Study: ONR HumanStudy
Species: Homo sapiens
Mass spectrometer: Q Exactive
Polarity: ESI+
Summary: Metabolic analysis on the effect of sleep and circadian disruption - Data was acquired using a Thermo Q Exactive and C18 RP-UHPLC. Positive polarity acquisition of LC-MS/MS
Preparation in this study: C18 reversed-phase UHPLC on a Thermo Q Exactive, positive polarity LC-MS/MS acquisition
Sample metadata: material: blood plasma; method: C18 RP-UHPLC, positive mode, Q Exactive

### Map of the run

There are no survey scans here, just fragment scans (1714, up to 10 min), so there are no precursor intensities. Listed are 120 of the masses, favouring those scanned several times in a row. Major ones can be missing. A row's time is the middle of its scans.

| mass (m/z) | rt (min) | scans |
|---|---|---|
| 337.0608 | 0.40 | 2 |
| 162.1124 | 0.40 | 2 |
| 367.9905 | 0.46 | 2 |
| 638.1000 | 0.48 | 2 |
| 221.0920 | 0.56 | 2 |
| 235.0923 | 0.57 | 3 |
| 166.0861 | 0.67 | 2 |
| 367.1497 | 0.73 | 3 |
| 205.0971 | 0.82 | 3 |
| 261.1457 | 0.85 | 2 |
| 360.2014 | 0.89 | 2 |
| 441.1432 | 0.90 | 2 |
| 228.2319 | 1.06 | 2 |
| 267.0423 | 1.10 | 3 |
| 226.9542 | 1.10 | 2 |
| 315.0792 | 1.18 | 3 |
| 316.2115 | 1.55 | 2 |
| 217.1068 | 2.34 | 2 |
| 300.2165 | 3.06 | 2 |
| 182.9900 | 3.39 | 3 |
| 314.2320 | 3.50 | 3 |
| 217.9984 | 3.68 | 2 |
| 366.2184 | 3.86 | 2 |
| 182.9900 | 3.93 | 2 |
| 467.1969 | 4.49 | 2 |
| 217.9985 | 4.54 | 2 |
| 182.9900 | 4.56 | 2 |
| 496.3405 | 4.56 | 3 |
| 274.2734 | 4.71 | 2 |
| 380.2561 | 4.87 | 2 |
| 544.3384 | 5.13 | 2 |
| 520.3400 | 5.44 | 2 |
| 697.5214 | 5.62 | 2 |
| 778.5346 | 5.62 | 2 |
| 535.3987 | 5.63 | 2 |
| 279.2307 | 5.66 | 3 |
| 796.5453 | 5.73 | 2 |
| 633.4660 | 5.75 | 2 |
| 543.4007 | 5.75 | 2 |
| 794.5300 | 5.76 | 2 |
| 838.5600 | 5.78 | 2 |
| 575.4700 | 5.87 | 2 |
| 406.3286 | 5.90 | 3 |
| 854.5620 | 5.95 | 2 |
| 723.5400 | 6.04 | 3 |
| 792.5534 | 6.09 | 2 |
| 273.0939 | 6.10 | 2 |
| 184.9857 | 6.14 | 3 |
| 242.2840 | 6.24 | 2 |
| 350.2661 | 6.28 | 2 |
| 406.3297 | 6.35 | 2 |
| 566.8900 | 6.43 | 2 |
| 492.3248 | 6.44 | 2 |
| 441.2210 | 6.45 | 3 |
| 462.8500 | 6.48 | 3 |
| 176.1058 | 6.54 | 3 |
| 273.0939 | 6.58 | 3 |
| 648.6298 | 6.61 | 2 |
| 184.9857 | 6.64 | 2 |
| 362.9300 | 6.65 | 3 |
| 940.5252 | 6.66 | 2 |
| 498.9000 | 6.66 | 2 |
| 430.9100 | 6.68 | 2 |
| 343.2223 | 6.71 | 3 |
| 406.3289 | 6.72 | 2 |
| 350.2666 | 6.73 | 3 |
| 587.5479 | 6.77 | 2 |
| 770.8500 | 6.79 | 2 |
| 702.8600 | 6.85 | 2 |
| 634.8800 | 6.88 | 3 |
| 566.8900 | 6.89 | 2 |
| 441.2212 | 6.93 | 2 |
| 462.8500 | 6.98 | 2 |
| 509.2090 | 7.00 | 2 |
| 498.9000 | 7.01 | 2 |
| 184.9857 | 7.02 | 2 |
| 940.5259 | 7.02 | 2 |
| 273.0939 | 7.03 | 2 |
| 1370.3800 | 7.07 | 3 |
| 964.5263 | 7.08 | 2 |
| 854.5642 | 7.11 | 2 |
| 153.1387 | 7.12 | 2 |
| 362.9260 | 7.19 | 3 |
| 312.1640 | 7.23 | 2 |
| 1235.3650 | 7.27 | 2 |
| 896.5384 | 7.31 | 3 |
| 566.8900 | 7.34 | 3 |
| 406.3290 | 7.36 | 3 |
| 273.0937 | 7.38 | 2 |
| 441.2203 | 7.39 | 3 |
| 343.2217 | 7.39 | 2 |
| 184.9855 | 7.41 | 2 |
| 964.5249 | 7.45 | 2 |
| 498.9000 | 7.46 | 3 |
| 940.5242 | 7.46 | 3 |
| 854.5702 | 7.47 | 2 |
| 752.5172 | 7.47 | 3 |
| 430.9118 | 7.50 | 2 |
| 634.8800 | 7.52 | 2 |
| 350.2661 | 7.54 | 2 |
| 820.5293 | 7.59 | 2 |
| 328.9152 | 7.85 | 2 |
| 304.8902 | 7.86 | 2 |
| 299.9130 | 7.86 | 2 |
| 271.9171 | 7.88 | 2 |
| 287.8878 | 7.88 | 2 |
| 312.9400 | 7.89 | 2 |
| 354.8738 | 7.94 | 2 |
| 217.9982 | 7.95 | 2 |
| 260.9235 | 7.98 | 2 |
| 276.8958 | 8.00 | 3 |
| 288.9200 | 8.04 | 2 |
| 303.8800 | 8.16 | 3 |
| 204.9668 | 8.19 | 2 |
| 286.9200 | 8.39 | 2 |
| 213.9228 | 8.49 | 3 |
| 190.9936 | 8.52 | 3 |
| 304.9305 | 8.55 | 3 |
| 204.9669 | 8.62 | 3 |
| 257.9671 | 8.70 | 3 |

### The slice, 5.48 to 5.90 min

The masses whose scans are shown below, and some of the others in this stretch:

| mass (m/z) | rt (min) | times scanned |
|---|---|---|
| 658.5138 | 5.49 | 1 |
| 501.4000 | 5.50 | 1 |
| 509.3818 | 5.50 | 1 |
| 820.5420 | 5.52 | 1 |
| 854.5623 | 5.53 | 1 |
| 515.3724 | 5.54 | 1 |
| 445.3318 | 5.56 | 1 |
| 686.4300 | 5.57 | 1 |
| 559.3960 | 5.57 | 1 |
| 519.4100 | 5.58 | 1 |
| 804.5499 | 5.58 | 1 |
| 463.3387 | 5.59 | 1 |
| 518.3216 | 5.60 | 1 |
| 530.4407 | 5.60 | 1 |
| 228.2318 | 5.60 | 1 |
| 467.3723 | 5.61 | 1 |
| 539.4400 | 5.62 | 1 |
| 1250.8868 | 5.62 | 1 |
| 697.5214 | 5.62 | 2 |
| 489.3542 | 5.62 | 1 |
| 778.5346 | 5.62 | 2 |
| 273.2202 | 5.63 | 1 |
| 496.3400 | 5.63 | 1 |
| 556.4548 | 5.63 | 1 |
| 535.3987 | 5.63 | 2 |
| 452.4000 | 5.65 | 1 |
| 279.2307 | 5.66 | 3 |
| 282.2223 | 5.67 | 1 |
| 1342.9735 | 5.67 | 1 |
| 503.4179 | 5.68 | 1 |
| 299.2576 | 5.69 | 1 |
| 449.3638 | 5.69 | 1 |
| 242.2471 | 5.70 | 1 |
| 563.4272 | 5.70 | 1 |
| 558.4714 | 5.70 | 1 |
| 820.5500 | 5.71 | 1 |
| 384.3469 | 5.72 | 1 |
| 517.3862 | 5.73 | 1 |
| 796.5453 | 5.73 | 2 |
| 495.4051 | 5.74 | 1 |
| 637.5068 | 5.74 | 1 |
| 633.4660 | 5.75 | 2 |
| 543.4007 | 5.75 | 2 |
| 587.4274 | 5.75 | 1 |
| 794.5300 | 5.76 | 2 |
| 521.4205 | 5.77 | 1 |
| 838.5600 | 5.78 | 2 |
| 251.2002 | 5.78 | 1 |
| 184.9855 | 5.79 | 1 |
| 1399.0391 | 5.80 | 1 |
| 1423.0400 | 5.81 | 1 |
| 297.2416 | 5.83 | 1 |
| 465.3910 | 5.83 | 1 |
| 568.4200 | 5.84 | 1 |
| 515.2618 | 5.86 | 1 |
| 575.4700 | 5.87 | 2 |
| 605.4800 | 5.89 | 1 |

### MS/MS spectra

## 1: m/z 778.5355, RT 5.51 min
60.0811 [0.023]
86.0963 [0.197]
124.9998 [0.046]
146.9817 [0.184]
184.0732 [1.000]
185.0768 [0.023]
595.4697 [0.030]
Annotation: Tentative composition C42H78NNaO8P+. (p = 0.85) Likely class: Glycerophospholipids. A better scan would help confirm this.

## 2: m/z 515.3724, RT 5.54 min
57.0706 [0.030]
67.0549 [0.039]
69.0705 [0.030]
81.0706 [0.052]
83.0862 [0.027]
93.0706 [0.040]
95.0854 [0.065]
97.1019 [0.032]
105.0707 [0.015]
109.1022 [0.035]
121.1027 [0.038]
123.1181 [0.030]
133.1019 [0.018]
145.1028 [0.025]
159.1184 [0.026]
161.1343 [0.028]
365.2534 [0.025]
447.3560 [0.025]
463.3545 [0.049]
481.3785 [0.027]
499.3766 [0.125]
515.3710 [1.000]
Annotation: Tentative composition C32H51O5+. (p = 0.69)

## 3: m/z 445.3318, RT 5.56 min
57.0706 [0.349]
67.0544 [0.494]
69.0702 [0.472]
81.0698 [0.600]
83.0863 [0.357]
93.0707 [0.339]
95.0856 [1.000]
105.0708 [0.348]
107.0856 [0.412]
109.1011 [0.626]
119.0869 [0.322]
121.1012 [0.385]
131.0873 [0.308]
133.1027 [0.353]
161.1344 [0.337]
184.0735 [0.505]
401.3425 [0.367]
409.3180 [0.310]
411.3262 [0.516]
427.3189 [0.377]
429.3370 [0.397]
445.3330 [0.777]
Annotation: Formula only (level 4): ion C28H45O4+; adduct uncertain.

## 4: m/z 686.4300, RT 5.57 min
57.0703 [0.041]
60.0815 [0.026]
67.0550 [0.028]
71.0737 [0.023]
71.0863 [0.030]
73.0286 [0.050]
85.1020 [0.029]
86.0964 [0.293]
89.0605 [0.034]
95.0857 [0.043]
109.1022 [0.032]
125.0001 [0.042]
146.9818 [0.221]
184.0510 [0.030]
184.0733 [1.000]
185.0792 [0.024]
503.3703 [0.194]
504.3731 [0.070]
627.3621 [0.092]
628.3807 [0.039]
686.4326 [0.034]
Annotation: Small ions: 86.0964 C5H12N+, 73.0286 C3H5O2+.

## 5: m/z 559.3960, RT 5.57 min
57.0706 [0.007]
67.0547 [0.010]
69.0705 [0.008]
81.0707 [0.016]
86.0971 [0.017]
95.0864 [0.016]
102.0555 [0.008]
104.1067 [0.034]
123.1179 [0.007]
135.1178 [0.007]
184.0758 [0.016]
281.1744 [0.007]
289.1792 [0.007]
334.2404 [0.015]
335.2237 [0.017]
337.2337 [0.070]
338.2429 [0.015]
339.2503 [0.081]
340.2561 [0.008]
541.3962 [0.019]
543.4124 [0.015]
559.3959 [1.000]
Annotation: Small ions: 104.1067 C5H14NO+, 95.0864 C7H11+, 86.0971 C5H12N+, 81.0707 C6H9+, 67.0547 C5H7+.

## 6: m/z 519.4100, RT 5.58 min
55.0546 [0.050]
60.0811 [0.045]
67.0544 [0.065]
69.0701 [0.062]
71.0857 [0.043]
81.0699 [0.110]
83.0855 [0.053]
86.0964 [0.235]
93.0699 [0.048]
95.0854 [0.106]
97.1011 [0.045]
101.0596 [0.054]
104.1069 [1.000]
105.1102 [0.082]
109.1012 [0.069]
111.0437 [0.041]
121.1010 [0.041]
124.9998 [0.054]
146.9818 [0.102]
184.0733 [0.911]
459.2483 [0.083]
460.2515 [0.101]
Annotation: Small ions: 109.1012 C8H13+, 104.1069 C5H14NO+, 95.0854 C7H11+, 86.0964 C5H12N+, 81.0699 C6H9+.

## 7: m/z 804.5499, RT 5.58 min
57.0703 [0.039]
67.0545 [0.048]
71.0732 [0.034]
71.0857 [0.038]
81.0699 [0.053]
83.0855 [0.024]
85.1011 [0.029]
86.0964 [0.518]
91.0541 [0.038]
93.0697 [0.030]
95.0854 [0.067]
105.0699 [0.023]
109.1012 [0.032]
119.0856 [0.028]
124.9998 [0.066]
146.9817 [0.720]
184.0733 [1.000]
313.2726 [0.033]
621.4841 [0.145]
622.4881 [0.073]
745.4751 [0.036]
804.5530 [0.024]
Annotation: Tentative composition C44H80NNaO8P+. (p = 0.88) Likely class: Glycerophospholipids.

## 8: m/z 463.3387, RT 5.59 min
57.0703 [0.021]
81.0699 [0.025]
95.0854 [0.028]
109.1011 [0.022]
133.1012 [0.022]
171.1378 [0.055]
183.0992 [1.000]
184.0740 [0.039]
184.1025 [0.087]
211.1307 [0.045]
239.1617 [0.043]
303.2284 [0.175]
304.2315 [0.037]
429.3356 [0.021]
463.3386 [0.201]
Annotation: Tentative composition C28H47O5+. A better scan would help confirm this. Much of the strong signal is not assigned to this ion.

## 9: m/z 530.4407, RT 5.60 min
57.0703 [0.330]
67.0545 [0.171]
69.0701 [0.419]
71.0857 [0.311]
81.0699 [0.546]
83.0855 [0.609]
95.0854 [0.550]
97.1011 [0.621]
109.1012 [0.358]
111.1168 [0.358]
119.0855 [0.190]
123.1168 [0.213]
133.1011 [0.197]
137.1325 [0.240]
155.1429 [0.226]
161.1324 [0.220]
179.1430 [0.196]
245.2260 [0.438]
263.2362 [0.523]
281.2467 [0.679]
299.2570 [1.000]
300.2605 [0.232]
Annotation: Small ions: 97.1011 C7H13+, 95.0854 C7H11+, 83.0855 C6H11+, 81.0699 C6H9+, 69.0701 C5H9+. Ranked ion formulas (unconfirmed): C30H60NO6+ 0.76.

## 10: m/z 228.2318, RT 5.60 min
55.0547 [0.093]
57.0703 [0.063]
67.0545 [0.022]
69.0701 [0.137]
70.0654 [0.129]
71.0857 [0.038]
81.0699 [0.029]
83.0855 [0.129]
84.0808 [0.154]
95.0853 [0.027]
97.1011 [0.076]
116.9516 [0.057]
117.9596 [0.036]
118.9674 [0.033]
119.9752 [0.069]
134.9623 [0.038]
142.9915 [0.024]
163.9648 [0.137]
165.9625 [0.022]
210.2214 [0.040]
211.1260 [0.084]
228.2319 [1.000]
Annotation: Neutral losses: H2O to 210.2214. Ion C14H30NO+, likely [M+H]+ of C14H29NO; structure open. (p = 0.89)

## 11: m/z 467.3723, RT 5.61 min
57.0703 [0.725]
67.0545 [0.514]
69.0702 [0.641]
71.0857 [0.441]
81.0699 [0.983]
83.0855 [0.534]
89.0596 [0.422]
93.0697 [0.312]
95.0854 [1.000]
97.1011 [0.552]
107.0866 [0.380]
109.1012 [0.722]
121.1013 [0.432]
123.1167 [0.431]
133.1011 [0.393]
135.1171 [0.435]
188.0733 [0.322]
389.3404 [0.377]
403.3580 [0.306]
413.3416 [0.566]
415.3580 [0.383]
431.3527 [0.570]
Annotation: Neutral losses: 2 H2O to 431.3527, 3 H2O to 413.3416, CH2O2 + H2O to 403.3580. Tentative composition C28H51O5+. A better scan would help confirm this. (p = 0.76)

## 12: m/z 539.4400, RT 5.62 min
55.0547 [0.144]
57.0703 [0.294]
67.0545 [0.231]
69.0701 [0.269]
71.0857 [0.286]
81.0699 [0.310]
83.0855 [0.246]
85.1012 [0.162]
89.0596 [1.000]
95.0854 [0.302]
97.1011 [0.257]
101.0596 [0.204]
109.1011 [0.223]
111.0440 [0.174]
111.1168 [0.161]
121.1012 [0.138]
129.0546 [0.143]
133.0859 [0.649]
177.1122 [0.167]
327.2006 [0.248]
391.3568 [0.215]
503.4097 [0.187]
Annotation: Small ions: 95.0854 C7H11+, 89.0596 C4H9O2+, 81.0699 C6H9+, 71.0857 C5H11+, 57.0703 C4H9+.

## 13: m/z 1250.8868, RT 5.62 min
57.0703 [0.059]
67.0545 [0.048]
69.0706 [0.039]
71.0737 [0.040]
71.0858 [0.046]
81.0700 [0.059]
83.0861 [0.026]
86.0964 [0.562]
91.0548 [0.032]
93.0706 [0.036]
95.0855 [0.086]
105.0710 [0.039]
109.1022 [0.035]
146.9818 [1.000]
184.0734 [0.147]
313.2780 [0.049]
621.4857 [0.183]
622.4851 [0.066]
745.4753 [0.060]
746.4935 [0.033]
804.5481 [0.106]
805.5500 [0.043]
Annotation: Small ions: 95.0855 C7H11+, 86.0964 C5H12N+, 81.0700 C6H9+, 57.0703 C4H9+.

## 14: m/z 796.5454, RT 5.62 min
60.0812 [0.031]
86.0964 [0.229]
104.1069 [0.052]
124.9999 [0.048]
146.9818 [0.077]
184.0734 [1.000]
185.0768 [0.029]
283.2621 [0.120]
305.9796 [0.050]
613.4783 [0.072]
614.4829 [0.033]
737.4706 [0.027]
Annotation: Ion C44H79NO9P+, likely [M+H]+ of C44H78NO9P; structure open. (p = 0.78) Likely class: Glycerophospholipids.

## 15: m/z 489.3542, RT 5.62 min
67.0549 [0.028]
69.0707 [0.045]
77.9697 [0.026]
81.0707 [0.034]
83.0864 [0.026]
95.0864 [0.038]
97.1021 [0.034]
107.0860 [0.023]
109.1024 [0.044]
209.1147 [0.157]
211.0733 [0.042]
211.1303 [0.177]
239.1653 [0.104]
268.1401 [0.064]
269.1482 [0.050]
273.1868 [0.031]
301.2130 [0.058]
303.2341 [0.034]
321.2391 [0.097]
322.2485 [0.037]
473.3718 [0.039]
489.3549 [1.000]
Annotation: Tentative composition C30H49O5+. A better scan would help confirm this.

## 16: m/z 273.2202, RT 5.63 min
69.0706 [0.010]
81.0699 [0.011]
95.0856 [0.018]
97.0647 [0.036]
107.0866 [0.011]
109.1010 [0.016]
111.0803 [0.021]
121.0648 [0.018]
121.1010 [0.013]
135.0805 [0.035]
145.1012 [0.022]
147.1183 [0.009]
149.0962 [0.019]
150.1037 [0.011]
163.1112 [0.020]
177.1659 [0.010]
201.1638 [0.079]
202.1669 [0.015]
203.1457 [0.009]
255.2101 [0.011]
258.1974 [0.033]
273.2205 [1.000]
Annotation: Neutral losses: H2O to 255.2101. Ion C19H29O+, likely [M+H]+ of C19H28O; structure open. (p = 0.89)

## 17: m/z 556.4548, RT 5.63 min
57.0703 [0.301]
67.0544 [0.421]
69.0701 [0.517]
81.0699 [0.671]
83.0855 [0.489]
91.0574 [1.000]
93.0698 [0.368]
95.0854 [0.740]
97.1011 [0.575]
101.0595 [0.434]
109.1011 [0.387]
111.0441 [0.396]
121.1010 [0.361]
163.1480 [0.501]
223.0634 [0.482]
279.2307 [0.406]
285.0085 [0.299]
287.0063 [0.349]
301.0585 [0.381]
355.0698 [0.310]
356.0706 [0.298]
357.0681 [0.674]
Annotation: Tentative composition C32H62NO6+. A better scan would help confirm this. (p = 0.70)

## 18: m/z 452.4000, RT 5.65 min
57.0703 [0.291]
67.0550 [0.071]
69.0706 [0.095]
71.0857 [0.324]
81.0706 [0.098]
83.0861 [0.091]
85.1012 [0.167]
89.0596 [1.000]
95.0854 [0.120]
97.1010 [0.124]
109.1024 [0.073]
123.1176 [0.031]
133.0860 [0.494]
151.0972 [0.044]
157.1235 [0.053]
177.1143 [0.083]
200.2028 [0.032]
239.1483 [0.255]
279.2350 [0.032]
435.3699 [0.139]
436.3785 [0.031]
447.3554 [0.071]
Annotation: Small ions: 97.1010 C7H13+, 89.0596 C4H9O2+, 85.1012 C6H13+, 71.0857 C5H11+, 57.0703 C4H9+.

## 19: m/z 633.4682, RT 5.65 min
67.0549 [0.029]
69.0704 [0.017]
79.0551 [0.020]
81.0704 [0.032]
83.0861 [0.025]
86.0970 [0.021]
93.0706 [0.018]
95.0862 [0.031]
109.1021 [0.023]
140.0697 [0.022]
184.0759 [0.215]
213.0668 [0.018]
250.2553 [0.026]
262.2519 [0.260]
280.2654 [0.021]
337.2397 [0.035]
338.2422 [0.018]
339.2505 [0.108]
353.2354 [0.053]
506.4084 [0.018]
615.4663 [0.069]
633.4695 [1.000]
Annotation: Small ions: 109.1021 C8H13+, 95.0862 C7H11+, 83.0861 C6H11+, 81.0704 C6H9+, 67.0549 C5H7+.

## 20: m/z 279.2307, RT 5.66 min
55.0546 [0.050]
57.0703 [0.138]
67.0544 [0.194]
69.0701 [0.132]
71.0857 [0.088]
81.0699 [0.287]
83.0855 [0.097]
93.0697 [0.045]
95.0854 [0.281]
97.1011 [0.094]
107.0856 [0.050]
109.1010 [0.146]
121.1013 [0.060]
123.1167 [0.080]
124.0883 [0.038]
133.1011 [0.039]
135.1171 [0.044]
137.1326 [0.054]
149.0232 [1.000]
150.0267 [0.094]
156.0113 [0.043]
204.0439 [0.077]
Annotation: The ion is C18H31O2+. (p = 1.00) Likely class: Fatty Acyls.

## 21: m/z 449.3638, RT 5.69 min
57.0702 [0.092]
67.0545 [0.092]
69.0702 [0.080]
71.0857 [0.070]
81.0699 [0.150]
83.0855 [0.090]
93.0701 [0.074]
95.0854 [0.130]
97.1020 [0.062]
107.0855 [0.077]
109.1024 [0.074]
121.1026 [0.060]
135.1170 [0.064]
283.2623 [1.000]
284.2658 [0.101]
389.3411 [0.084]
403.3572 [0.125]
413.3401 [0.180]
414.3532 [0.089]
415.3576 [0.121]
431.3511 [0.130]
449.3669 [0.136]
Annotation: The ion is best explained as C28H49O4+.

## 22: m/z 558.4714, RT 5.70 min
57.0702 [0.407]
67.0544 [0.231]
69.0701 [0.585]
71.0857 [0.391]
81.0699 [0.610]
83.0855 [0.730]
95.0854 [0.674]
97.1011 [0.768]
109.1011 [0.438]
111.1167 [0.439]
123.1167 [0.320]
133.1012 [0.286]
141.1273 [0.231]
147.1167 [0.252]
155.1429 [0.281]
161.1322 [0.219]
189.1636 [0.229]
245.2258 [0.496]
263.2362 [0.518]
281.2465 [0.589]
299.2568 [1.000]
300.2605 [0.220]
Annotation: Ion C32H64NO6+, likely [M+NH4]+ of C32H60O6; structure open. (p = 0.93) Likely class: Fatty Acyls.

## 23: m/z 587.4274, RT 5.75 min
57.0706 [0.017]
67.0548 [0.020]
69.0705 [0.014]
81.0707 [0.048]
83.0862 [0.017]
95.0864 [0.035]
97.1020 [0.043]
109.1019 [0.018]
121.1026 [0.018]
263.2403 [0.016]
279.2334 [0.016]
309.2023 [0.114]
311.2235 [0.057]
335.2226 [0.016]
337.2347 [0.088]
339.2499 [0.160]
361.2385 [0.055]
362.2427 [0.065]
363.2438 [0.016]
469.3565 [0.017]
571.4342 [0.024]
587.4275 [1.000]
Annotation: Tentative composition C34H60NaO6+. (p = 0.53)

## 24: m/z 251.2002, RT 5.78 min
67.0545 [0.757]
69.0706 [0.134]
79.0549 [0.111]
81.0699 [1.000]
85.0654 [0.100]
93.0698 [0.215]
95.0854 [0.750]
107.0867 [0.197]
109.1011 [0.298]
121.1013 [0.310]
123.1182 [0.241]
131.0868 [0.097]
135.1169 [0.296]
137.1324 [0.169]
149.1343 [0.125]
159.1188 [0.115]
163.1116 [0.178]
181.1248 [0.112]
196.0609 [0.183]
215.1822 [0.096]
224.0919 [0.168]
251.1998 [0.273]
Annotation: The ion is C16H27O2+. (p = 1.00)

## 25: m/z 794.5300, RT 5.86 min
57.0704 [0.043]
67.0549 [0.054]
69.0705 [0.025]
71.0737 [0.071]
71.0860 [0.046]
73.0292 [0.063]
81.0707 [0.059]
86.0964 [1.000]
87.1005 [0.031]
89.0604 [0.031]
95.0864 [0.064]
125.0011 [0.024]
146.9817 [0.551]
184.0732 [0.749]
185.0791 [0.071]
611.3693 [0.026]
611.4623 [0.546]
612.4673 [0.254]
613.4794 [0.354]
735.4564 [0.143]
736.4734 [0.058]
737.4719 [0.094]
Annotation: Neutral losses: C3H9N to 735.4564. Small ions: 95.0864 C7H11+, 86.0964 C5H12N+, 81.0707 C6H9+, 73.0292 C3H5O2+, 67.0549 C5H7+.

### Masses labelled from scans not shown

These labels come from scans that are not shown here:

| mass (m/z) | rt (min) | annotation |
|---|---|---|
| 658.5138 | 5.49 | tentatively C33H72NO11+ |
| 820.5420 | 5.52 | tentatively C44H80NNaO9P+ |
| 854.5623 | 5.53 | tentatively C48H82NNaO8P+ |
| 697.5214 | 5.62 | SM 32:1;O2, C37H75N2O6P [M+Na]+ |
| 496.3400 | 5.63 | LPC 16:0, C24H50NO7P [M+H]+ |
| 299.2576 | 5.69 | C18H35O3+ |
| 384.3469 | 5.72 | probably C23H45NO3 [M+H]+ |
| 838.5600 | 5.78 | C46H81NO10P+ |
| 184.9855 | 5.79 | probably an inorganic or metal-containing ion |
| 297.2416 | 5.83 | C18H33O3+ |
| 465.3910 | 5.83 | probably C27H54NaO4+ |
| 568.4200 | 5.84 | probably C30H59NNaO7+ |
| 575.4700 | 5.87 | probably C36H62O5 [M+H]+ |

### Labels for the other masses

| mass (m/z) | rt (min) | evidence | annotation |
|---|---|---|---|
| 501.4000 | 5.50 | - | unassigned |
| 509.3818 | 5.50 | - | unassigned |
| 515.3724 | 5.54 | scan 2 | tentatively C32H51O5+ |
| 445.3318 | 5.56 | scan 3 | C28H45O4+ |
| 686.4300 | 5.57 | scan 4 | unassigned |
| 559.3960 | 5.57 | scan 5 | unassigned |
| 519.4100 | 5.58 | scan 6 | unassigned |
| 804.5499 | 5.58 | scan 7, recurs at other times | tentatively C44H80NNaO8P+ (perhaps background, or a peak's tail) |
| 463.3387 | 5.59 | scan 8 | tentatively C28H47O5+ (the spectrum may be mixed) |
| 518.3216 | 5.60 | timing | probably [M+Na]+ of the molecule that gives 496.3400 (LPC 16:0) |
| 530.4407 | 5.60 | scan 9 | unassigned |
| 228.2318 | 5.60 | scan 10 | probably C14H29NO [M+H]+ |
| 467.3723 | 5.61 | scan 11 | tentatively C28H51O5+ |
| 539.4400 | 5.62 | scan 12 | unassigned |
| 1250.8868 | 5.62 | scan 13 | unassigned |
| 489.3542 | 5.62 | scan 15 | tentatively C30H49O5+ |
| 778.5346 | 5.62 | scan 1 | tentatively C42H78NNaO8P+ |
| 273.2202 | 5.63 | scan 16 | probably C19H28O [M+H]+ |
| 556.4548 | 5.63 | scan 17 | tentatively C32H62NO6+ |
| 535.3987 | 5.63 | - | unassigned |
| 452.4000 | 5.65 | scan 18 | unassigned |
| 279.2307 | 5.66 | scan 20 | C18H31O2+ |
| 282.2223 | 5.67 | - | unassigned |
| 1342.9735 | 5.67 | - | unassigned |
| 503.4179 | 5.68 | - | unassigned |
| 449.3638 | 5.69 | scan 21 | C28H49O4+ |
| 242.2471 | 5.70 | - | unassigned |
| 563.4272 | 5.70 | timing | probably [M+Na]+ of the molecule that gives 558.4714 (C32H60O6) |
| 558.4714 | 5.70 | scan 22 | probably C32H60O6 [M+NH4]+ |
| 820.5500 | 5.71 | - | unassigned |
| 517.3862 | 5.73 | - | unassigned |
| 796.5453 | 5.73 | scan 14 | probably C44H78NO9P [M+H]+ |
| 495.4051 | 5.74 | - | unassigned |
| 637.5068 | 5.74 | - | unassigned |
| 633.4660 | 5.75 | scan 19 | unassigned |
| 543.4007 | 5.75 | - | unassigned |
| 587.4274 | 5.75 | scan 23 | tentatively C34H60NaO6+ |
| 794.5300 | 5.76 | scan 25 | unassigned |
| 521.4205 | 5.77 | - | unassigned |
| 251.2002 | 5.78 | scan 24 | C16H27O2+ |
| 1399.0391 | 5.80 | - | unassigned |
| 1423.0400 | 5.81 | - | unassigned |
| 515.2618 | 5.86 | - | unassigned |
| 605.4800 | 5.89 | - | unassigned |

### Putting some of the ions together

- At 5.63 min, 2 masses probably come from one molecule, LPC 16:0 (C24H50NO7P): 496.3400 [M+H]+ and 518.3216 [M+Na]+.
- At 5.70 min, 2 masses probably come from one molecule, C32H60O6: 558.4714 [M+NH4]+ and 563.4272 [M+Na]+.